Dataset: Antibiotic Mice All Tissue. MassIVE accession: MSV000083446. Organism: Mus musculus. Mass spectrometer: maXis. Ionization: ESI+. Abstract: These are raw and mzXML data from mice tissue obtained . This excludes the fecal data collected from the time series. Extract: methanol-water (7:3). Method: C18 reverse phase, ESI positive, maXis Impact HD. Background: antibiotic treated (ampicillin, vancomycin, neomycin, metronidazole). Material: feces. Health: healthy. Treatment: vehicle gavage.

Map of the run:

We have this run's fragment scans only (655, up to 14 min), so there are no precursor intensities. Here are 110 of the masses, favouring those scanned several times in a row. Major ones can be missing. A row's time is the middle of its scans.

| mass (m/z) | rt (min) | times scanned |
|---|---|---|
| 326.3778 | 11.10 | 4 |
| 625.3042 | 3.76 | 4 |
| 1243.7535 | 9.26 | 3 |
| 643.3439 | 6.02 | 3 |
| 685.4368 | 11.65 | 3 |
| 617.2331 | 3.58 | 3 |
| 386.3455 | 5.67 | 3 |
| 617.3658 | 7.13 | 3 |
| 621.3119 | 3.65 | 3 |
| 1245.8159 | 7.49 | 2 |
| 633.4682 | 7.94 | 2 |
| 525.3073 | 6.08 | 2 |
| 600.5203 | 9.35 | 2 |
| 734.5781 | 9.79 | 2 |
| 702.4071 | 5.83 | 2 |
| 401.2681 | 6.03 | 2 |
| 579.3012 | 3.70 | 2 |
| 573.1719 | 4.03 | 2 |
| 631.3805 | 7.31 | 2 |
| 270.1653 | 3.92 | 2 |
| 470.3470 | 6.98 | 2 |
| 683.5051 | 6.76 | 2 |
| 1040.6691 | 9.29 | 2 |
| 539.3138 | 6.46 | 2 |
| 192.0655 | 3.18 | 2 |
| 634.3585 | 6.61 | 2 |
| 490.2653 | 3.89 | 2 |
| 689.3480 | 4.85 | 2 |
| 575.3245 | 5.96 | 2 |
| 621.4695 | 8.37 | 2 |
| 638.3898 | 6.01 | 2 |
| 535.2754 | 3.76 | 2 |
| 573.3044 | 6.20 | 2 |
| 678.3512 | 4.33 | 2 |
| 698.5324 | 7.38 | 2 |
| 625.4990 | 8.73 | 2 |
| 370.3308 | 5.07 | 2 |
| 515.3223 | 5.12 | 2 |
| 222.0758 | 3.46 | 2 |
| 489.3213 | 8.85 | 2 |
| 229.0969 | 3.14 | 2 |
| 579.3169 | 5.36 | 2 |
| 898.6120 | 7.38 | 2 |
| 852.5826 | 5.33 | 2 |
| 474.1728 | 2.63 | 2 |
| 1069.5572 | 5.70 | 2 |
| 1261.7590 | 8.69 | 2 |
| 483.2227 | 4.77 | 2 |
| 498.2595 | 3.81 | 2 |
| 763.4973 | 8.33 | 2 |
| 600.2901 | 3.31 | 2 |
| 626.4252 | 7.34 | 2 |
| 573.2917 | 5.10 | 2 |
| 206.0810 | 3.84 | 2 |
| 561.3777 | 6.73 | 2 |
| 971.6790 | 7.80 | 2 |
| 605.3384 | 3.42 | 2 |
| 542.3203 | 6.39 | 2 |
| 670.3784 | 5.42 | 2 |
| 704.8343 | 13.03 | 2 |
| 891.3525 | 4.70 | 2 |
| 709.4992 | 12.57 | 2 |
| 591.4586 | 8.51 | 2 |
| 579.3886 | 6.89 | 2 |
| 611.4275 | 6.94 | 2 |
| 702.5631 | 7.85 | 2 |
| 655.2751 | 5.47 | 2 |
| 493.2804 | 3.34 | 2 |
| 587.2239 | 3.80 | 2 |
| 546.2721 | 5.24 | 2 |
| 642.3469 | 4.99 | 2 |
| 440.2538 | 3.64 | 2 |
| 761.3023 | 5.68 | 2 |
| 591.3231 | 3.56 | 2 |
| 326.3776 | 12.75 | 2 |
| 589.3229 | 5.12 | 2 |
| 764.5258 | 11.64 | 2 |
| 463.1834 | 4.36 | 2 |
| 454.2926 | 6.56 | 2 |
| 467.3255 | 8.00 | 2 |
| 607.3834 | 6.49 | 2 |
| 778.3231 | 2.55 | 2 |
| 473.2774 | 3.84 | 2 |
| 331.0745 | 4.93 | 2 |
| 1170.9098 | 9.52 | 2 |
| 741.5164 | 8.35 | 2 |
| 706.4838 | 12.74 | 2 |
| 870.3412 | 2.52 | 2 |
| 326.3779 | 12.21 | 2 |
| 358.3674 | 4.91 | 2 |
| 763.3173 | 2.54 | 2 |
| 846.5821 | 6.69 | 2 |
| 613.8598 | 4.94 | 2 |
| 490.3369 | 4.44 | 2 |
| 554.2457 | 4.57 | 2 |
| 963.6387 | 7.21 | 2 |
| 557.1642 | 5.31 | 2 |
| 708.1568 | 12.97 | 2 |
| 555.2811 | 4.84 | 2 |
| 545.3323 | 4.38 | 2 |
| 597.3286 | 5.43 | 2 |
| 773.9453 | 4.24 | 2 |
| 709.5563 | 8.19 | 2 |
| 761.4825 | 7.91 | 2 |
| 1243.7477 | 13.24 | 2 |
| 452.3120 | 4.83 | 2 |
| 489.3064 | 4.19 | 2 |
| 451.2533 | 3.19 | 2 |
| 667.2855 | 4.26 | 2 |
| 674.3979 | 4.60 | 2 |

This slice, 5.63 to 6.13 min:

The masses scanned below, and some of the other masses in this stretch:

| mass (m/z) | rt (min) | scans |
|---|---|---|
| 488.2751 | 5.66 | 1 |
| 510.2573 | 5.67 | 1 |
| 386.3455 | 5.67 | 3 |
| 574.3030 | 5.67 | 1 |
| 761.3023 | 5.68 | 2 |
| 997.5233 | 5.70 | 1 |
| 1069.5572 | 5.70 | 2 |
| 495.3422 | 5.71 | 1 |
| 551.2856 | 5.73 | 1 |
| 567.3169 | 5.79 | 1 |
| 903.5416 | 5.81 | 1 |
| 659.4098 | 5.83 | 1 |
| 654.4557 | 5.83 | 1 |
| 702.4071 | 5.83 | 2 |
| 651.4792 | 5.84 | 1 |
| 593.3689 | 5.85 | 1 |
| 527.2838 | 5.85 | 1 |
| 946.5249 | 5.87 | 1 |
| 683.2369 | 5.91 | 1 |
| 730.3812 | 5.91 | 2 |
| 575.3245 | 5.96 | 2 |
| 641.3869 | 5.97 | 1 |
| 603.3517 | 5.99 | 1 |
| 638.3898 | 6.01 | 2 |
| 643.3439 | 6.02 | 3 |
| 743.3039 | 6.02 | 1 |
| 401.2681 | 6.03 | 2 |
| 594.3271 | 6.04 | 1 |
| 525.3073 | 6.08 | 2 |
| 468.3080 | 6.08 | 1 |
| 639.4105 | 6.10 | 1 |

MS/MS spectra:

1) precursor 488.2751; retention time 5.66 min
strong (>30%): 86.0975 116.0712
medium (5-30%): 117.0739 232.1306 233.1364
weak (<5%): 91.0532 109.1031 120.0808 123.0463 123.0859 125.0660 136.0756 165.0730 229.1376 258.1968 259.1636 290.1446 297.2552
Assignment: Ion formula probably C26H38N3O6+. Class: Carboxylic acids and derivatives. A better scan would help confirm this.
Assigned peaks:
  116.0712 C5H10NO2+

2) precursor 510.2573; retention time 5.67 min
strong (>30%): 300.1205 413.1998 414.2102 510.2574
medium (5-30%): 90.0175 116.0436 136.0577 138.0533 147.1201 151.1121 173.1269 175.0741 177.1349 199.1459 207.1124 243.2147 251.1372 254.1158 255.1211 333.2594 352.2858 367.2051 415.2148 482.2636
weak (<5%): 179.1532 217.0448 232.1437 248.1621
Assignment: Ion formula probably C26H37N3NaO6+. Another ion of the same compound would help confirm this.
Assigned peaks:
  90.0175 C2H4NO3+
  138.0533 C5H9NNaO2+
  151.1121 C10H15O+
  175.0741 C9H9N3O+•
  179.1532 C11H19N2+
  207.1124 C11H15N2O2+
  217.0448 C7H9N2O6+
  232.1437 C13H18N3O+
  248.1621 C13H23NNaO2+
  251.1372 C11H20N2NaO3+
  254.1158 C14H17NNaO2+
  255.1211 C11H17N3O4+•
  300.1205 C15H19NNaO4+
  367.2051 C25H25N3+•
  482.2636 C25H37N3NaO5+ (CO lost)
  510.2574 C26H37N3NaO6+ precursor

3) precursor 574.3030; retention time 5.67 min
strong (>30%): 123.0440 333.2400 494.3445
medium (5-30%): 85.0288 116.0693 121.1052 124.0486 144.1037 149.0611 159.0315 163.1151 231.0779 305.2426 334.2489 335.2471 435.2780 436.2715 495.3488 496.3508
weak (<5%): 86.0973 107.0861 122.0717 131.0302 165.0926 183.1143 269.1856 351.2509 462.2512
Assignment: Low-mass fragments fit 123.0440 C7H7O2+, 85.0288 C4H5O2+.

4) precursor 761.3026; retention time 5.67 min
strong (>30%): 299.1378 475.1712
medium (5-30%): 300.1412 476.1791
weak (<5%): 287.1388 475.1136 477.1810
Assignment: [M+H]+ of C39H44N4O12; a weak lead is Bilirubin glucuronide, C=CC1=C(C)C(=Cc2[nH]c(Cc3[nH]c(C=C4NC(=O)C(C)=C4C=C)c(C)c3CCC(=O)O)c(CCC(=O)OC3OC(C(=O)O)C(O)C(O)C3O)c2C)NC1=O or something close to it. Class: Tetrapyrroles and derivatives.
Assigned peaks:
  299.1378 C17H19N2O3+
  475.1712 C23H27N2O9+
  476.1791 C23H28N2O9+•
Structure candidates for C39H44N4O12 [M+H]+, most likely first:
  Bilirubin glucuronide, C=CC1=C(C)C(=Cc2[nH]c(Cc3[nH]c(C=C4NC(=O)C(C)=C4C=C)c(C)c3CCC(=O)O)c(CCC(=O)OC3OC(C(=O)O)C(O)C(O)C3O)c2C)NC1=O, p=0.23
  mono(glucosyluronic acid)bilirubin, C=CC1=C(C)C(=Cc2[nH]c(Cc3[nH]c(C=C4NC(=O)C(C)=C4C=C)c(C)c3CCC(=O)OC3OC(C(=O)O)C(O)C(O)C3O)c(CCC(=O)O)c2C)NC1=O, p=0.21
  C=CC1=C(C)C(=Cc2[nH]c(Cc3[nH]c(C=C4NC(=O)C(C)=C4C=C)c(C)c3CCC(=O)O)c(CCC(=O)OC3C(O)C(O)OC(C(=O)O)C3O)c2C)NC1=O, p=0.03
  C=CC1=C(C)C(=Cc2[nH]c(Cc3[nH]c(C=C4NC(=O)C(C)=C4C=C)c(C)c3CCC(=O)O)c(CCC(=O)OC3C(O)OC(C(=O)O)C(O)C3O)c2C)NC1=O, p=0.03
  none of these, p=0.50

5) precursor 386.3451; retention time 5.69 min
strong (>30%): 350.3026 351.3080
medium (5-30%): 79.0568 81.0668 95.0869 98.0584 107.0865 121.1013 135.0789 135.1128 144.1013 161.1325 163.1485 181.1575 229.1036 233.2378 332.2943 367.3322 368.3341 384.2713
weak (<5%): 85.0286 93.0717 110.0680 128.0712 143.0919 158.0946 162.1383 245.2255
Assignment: Precursor loses H2O to 368.3341. Low-mass fragments fit 163.1485 C12H19+, 161.1325 C12H17+, 135.1128 C5H15N2O2+, 121.1013 C9H13+.

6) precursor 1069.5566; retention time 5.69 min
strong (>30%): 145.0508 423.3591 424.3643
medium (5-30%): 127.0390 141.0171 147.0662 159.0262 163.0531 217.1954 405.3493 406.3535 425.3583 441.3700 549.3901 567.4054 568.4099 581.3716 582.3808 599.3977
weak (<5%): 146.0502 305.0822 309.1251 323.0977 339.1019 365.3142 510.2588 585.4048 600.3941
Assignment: Composition C54H85O21+; not identified further. A better scan would help confirm this.

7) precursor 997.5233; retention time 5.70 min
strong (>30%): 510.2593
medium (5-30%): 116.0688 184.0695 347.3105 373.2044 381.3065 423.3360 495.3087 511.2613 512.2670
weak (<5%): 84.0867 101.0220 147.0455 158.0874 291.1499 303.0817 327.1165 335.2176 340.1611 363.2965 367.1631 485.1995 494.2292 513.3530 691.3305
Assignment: C52H74N6NaO12+; most likely C26H37N3O6 as [2M+Na]+. No structure assigned. Another ion of the same compound would help confirm this.
Assigned peaks:
  184.0695 C5H11N3NaO3+
  291.1499 C19H19N2O+
  381.3065 C17H41N4O5+
  423.3360 C28H43N2O+

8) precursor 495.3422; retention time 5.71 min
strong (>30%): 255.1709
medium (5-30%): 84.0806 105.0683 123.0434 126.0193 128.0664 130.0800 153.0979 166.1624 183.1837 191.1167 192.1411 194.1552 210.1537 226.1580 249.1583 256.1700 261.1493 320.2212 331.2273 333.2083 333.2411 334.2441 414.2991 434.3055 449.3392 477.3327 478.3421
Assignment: Ion formula probably C27H47N2O6+.
Assigned peaks:
  84.0806 C5H10N+
  123.0434 C7H7O2+
  126.0193 C5H4NO3+
  191.1167 C11H15N2O+
  226.1580 C16H20N+
  255.1709 C13H23N2O3+
  256.1700 C17H22NO+
  320.2212 C19H30NO3+
  331.2273 C21H31O3+
  333.2411 C21H33O3+
  414.2991 C26H40NO3+
  477.3327 C27H45N2O5+ (H2O lost)

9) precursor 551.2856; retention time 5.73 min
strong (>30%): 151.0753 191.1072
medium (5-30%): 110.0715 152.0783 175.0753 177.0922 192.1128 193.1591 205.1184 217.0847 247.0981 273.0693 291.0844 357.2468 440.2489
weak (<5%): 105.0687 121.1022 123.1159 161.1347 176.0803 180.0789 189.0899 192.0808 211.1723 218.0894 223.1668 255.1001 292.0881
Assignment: Ion formula probably C29H43O10+. A better scan would help confirm this.
Assigned peaks:
  151.0753 C9H11O2+
  175.0753 C11H11O2+
  191.1072 C12H15O2+
  193.1591 C13H21O+
  217.0847 C13H13O3+

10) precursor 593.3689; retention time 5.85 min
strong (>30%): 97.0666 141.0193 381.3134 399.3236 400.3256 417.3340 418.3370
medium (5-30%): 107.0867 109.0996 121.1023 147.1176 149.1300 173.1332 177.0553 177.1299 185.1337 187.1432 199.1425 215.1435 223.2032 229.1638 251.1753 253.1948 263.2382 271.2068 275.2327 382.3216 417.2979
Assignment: Composition C33H53O9+; not identified further. A better scan would help confirm this.

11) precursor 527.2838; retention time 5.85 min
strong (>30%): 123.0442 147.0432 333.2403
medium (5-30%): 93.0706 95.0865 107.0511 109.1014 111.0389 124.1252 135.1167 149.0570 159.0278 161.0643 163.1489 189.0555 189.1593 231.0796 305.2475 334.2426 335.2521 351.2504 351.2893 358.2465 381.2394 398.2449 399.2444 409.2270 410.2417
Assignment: C27H43O10+; most likely C27H42O10 as [M+H]+. No structure assigned. A better scan would help confirm this.
Assigned peaks:
  93.0706 C7H9+
  109.1014 C8H13+
  123.0442 C7H7O2+
  135.1167 C10H15+
  147.0432 C9H7O2+
  159.0278 C6H7O5+
  163.1489 C12H19+
  231.0796 C17H11O+
  305.2475 C20H33O2+
  351.2893 C22H39O3+
Structure candidates for C27H42O10 [M+H]+, most likely first:
  O=C(O)CCCCCCCCCCCCCCc1cc(O)cc(OC2OC(C(=O)O)C(O)C(O)C2O)c1 (in silico), p=0.10
  none of these, p=0.90

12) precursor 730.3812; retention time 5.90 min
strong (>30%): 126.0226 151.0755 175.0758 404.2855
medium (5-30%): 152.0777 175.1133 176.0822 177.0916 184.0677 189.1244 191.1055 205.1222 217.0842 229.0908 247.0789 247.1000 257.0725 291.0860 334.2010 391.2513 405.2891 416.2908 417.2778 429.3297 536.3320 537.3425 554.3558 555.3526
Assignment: Ion formula probably C36H60NO12S+.
Assigned peaks:
  126.0226 C2H8NO3S+
  151.0755 C9H11O2+
  175.0758 C11H11O2+
  177.0916 C11H13O2+
  191.1055 C12H15O2+
  205.1222 C13H17O2+
  229.0908 C7H17O8+
  247.0789 C14H15O2S+
  247.1000 C11H19O4S+
  291.0860 C15H15O6+
  334.2010 C19H28NO4+
  391.2513 C20H39O5S+
  416.2908 C26H40O4+•
  537.3425 C30H49O8+
  555.3526 C30H51O9+
Structure candidates for C36H59NO12S [M+H]+, most likely first:
  Cc1c(OC2OC(C(=O)O)C(O)C(O)C2O)cc2c(c1C)OC(C)(CCCC(C)CCCC(C)CCCC(C)C(=O)NCCS(=O)(=O)O)CC2 (in silico), p=0.17
  none of these, p=0.83

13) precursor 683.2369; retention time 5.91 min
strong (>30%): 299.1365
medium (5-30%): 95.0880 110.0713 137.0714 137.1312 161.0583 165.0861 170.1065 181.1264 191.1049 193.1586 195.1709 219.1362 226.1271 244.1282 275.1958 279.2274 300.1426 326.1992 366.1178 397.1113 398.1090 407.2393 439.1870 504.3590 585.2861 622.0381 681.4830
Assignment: Low-mass fragments fit 137.0714 C7H9N2O+, 110.0713 C5H8N3+. Commonly read as 110.0713 (histidine immonium), though other structures fit.

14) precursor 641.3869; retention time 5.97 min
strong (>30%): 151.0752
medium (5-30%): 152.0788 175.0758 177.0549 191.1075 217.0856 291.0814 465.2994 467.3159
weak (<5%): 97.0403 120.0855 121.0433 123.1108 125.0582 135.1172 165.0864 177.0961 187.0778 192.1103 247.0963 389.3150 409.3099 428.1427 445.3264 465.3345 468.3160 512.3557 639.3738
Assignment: C34H57O11+; most likely C34H56O11 as [M+H]+. No structure assigned. A better scan would help confirm this.
Assigned peaks:
  151.0752 C9H11O2+
  175.0758 C11H11O2+
  177.0549 C10H9O3+
  217.0856 C13H13O3+

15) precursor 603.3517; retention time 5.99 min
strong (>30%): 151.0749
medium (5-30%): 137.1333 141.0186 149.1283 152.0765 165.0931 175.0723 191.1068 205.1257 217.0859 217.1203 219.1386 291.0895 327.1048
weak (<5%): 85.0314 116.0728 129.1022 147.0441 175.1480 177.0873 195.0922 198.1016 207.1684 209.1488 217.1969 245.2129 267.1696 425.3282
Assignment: Ion formula probably C34H51O9+.
Assigned peaks:
  137.1333 C10H17+
  141.0186 C6H5O4+
  151.0749 C9H11O2+
  175.1480 C13H19+
  191.1068 C12H15O2+
  217.0859 C13H13O3+
  219.1386 C14H19O2+

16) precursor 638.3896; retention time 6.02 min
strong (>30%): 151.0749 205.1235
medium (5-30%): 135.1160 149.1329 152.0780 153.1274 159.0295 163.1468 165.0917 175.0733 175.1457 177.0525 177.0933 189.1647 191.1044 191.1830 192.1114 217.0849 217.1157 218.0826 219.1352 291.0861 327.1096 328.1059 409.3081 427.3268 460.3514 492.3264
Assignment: Ion formula probably C34H56NO10+. Another ion of the same compound would help confirm this.
Assigned peaks:
  135.1160 C10H15+
  149.1329 C11H17+
  151.0749 C9H11O2+
  153.1274 C10H17O+
  159.0295 C6H7O5+
  165.0917 C10H13O2+
  217.0849 C13H13O3+
  291.0861 C15H15O6+
  327.1096 C18H17NO5+•
  409.3081 C28H41O2+

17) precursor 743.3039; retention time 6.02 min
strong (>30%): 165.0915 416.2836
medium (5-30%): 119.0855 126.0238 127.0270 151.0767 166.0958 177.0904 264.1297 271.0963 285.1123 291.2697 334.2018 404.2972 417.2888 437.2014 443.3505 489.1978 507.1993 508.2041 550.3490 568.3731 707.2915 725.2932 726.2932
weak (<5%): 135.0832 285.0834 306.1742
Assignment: Precursor loses H2O to 725.2932. Low-mass fragments fit 119.0855 C9H11+.

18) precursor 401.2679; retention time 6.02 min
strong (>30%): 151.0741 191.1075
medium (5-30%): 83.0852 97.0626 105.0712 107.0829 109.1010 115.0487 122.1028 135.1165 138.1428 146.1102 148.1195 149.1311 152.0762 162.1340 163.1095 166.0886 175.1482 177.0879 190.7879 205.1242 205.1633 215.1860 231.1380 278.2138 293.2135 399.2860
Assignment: C25H37O4+; most likely C25H36O4 as [M+H]+. No structure assigned.

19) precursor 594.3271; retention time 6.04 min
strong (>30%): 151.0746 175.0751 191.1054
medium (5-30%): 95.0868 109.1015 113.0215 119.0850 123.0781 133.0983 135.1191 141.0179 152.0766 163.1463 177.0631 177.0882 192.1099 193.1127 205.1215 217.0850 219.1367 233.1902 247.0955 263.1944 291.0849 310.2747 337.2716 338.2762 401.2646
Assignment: C31H48NO10+; most likely C31H44O10 as [M+NH4]+. No structure assigned.
Assigned peaks:
  109.1015 C8H13+
  119.0850 C9H11+
  141.0179 C6H5O4+
  151.0746 C9H11O2+
  175.0751 C11H11O2+
  205.1215 C13H17O2+
  217.0850 C13H13O3+
  219.1367 C14H19O2+
  233.1902 C16H25O+
  247.0955 C14H15O4+
  291.0849 C15H15O6+
  310.2747 C19H36NO2+

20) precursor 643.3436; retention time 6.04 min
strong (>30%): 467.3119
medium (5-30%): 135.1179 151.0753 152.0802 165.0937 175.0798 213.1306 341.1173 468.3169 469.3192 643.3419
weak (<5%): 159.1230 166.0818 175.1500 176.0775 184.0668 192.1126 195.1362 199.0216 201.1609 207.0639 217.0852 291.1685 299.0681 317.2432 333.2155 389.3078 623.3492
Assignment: C34H52NaO10+; most likely C34H52O10 as [M+Na]+. No structure assigned.
Assigned peaks:
  151.0753 C9H11O2+
  199.0216 C6H8NaO6+
  341.1173 C23H17O3+
  467.3119 C28H44NaO4+
  643.3419 C34H52NaO10+ precursor

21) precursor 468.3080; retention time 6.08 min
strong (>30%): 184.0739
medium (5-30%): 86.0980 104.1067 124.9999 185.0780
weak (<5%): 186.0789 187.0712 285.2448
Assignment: lysophosphatidylcholine; LPC 14:0; C22H46NO7P; [M+H]+. The spectrum gives chain length, not branching or attachment site.
Assigned peaks:
  104.1067 C5H14NO+
  124.9999 C2H6O4P+
  184.0739 C5H15NO4P+

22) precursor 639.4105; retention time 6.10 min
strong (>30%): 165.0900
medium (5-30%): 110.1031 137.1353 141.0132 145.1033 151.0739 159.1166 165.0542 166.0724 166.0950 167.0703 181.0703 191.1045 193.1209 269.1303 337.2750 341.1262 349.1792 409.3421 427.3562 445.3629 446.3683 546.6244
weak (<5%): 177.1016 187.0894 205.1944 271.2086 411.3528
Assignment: C35H59O10+; most likely C35H58O10 as [M+H]+. No structure assigned. A better scan would help confirm this.
Assigned peaks:
  159.1166 C12H15+
  165.0542 C9H9O3+
  165.0900 C10H13O2+
  167.0703 C9H11O3+
  181.0703 C6H13O6+
  205.1944 C15H25+
  349.1792 C23H25O3+
  427.3562 C29H47O2+

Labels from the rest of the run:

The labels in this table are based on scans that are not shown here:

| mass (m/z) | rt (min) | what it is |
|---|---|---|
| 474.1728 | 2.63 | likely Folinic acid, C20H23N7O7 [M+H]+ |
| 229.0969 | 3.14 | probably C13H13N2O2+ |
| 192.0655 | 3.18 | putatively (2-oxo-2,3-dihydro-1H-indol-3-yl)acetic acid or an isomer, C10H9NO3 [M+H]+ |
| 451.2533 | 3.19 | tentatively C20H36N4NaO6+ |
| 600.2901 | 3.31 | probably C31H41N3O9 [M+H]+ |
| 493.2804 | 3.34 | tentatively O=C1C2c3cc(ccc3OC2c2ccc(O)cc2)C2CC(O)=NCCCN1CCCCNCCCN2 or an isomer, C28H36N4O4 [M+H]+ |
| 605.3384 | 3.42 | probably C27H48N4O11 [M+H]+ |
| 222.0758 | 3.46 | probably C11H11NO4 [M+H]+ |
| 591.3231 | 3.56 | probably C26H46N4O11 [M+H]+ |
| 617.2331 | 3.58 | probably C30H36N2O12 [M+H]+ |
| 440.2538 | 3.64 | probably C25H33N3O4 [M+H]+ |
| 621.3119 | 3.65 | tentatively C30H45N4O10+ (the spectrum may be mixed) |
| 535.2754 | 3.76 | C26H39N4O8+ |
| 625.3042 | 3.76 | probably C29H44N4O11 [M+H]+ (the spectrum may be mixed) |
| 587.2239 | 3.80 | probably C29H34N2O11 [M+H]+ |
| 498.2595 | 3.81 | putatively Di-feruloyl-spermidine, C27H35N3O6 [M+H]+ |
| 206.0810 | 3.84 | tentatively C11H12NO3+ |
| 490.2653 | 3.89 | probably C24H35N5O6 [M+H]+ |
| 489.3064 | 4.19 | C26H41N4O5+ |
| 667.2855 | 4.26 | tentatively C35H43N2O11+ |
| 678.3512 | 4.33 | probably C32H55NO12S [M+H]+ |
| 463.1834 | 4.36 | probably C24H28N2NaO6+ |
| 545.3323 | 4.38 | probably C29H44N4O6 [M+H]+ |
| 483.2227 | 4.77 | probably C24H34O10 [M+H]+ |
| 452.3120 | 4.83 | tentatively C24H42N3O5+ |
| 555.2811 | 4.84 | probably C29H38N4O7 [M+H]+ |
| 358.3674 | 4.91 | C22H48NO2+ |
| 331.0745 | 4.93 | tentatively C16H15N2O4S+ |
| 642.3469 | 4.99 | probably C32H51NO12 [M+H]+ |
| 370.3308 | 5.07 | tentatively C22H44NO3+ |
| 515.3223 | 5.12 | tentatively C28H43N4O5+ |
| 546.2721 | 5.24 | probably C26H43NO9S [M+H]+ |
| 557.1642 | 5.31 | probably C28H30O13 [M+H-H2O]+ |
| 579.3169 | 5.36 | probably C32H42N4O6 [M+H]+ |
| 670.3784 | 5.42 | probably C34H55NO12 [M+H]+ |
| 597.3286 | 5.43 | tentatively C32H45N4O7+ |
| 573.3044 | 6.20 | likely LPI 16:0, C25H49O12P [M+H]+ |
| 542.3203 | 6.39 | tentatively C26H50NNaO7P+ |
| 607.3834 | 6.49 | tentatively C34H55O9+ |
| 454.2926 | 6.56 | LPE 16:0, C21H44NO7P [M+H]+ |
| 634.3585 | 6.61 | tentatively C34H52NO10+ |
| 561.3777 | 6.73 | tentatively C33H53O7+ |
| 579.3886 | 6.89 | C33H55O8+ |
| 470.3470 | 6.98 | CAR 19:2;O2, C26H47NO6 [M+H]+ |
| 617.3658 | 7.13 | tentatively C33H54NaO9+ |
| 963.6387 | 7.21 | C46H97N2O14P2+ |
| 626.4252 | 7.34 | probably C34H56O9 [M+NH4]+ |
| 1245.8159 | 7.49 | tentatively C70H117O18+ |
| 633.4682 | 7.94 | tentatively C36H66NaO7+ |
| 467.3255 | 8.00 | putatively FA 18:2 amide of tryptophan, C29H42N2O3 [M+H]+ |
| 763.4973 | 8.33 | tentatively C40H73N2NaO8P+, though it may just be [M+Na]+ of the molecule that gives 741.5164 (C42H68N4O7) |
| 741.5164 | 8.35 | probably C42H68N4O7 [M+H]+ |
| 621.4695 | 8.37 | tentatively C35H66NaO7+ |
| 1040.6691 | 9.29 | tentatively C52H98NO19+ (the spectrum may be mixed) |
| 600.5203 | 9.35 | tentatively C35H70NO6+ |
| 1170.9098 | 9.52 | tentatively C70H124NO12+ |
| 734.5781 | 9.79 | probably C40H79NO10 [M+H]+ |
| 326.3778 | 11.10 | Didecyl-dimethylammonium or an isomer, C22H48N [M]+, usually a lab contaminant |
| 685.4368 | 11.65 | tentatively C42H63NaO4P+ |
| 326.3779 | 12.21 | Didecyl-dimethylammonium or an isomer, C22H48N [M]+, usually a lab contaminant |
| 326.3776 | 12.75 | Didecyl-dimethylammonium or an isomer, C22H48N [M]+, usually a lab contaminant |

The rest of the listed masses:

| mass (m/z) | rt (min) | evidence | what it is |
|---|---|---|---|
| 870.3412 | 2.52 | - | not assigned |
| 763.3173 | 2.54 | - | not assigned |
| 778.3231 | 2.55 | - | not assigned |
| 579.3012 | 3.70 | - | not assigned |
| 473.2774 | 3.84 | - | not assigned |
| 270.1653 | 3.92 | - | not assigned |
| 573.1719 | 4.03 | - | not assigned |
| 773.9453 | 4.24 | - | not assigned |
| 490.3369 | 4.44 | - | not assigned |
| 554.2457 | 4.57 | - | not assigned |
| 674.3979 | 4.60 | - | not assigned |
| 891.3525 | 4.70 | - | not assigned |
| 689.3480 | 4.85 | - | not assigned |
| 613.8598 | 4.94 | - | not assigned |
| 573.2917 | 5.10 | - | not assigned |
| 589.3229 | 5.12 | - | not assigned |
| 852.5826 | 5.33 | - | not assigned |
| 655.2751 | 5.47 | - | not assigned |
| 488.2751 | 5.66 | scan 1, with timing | probably [M+H]+ of the molecule that gives 997.5233 (C26H37N3O6) |
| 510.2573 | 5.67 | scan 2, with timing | probably [M+Na]+ of the molecule that gives 997.5233 (C26H37N3O6) |
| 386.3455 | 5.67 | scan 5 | not assigned |
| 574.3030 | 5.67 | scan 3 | not assigned |
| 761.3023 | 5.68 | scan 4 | tentatively Bilirubin glucuronide or an isomer, C39H44N4O12 [M+H]+ |
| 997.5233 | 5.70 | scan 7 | probably C26H37N3O6 [2M+Na]+ |
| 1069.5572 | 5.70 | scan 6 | probably C54H85O21+ |
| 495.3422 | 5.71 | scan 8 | tentatively C27H47N2O6+ |
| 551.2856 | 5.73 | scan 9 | tentatively C29H43O10+ |
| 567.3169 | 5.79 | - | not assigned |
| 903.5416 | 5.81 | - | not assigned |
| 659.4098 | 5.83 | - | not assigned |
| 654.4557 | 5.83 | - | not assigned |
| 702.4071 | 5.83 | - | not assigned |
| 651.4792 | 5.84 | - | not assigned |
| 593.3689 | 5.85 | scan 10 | probably C33H53O9+ |
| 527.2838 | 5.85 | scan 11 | probably C27H42O10 [M+H]+ |
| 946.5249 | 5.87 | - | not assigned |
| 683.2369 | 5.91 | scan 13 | not assigned |
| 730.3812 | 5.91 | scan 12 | tentatively C36H60NO12S+ |
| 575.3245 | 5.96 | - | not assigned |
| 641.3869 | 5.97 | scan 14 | probably C34H56O11 [M+H]+ |
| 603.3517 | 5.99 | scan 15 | tentatively C34H51O9+ |
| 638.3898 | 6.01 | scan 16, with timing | probably [M+NH4]+ of the molecule that gives 643.3439 (C34H52O10) |
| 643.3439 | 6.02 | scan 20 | probably C34H52O10 [M+Na]+ |
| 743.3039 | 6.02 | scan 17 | not assigned |
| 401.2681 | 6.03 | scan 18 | probably C25H36O4 [M+H]+ |
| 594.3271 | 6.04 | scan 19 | probably C31H44O10 [M+NH4]+ |
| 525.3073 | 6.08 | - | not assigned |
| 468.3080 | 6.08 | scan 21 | LPC 14:0, C22H46NO7P [M+H]+ |
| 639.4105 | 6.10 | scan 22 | probably C35H58O10 [M+H]+ |
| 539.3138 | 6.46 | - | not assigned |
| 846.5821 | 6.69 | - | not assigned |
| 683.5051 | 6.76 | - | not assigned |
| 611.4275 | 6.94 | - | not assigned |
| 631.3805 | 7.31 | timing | probably [M+Na]+ of the molecule that gives 626.4252 (C34H56O9) |
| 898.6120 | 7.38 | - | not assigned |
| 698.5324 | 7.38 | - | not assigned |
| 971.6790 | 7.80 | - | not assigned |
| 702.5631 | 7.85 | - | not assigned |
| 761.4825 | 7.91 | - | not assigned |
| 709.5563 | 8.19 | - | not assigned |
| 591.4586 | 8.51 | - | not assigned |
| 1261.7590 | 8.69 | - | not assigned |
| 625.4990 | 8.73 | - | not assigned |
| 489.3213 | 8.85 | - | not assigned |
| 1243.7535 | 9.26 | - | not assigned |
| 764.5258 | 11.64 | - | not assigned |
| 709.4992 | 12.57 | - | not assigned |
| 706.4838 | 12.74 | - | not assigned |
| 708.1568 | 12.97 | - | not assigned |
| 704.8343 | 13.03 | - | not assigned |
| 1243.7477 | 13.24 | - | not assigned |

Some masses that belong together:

- At 5.70 min, 3 masses probably come from one molecule, C26H37N3O6: 997.5233 [2M+Na]+, 488.2751 [M+H]+ and 510.2573 [M+Na]+.
- At 6.02 min, 2 masses probably come from one molecule, C34H52O10: 643.3439 [M+Na]+ and 638.3898 [M+NH4]+.
- At 7.34 min, 2 masses probably come from one molecule, C34H56O9: 626.4252 [M+NH4]+ and 631.3805 [M+Na]+.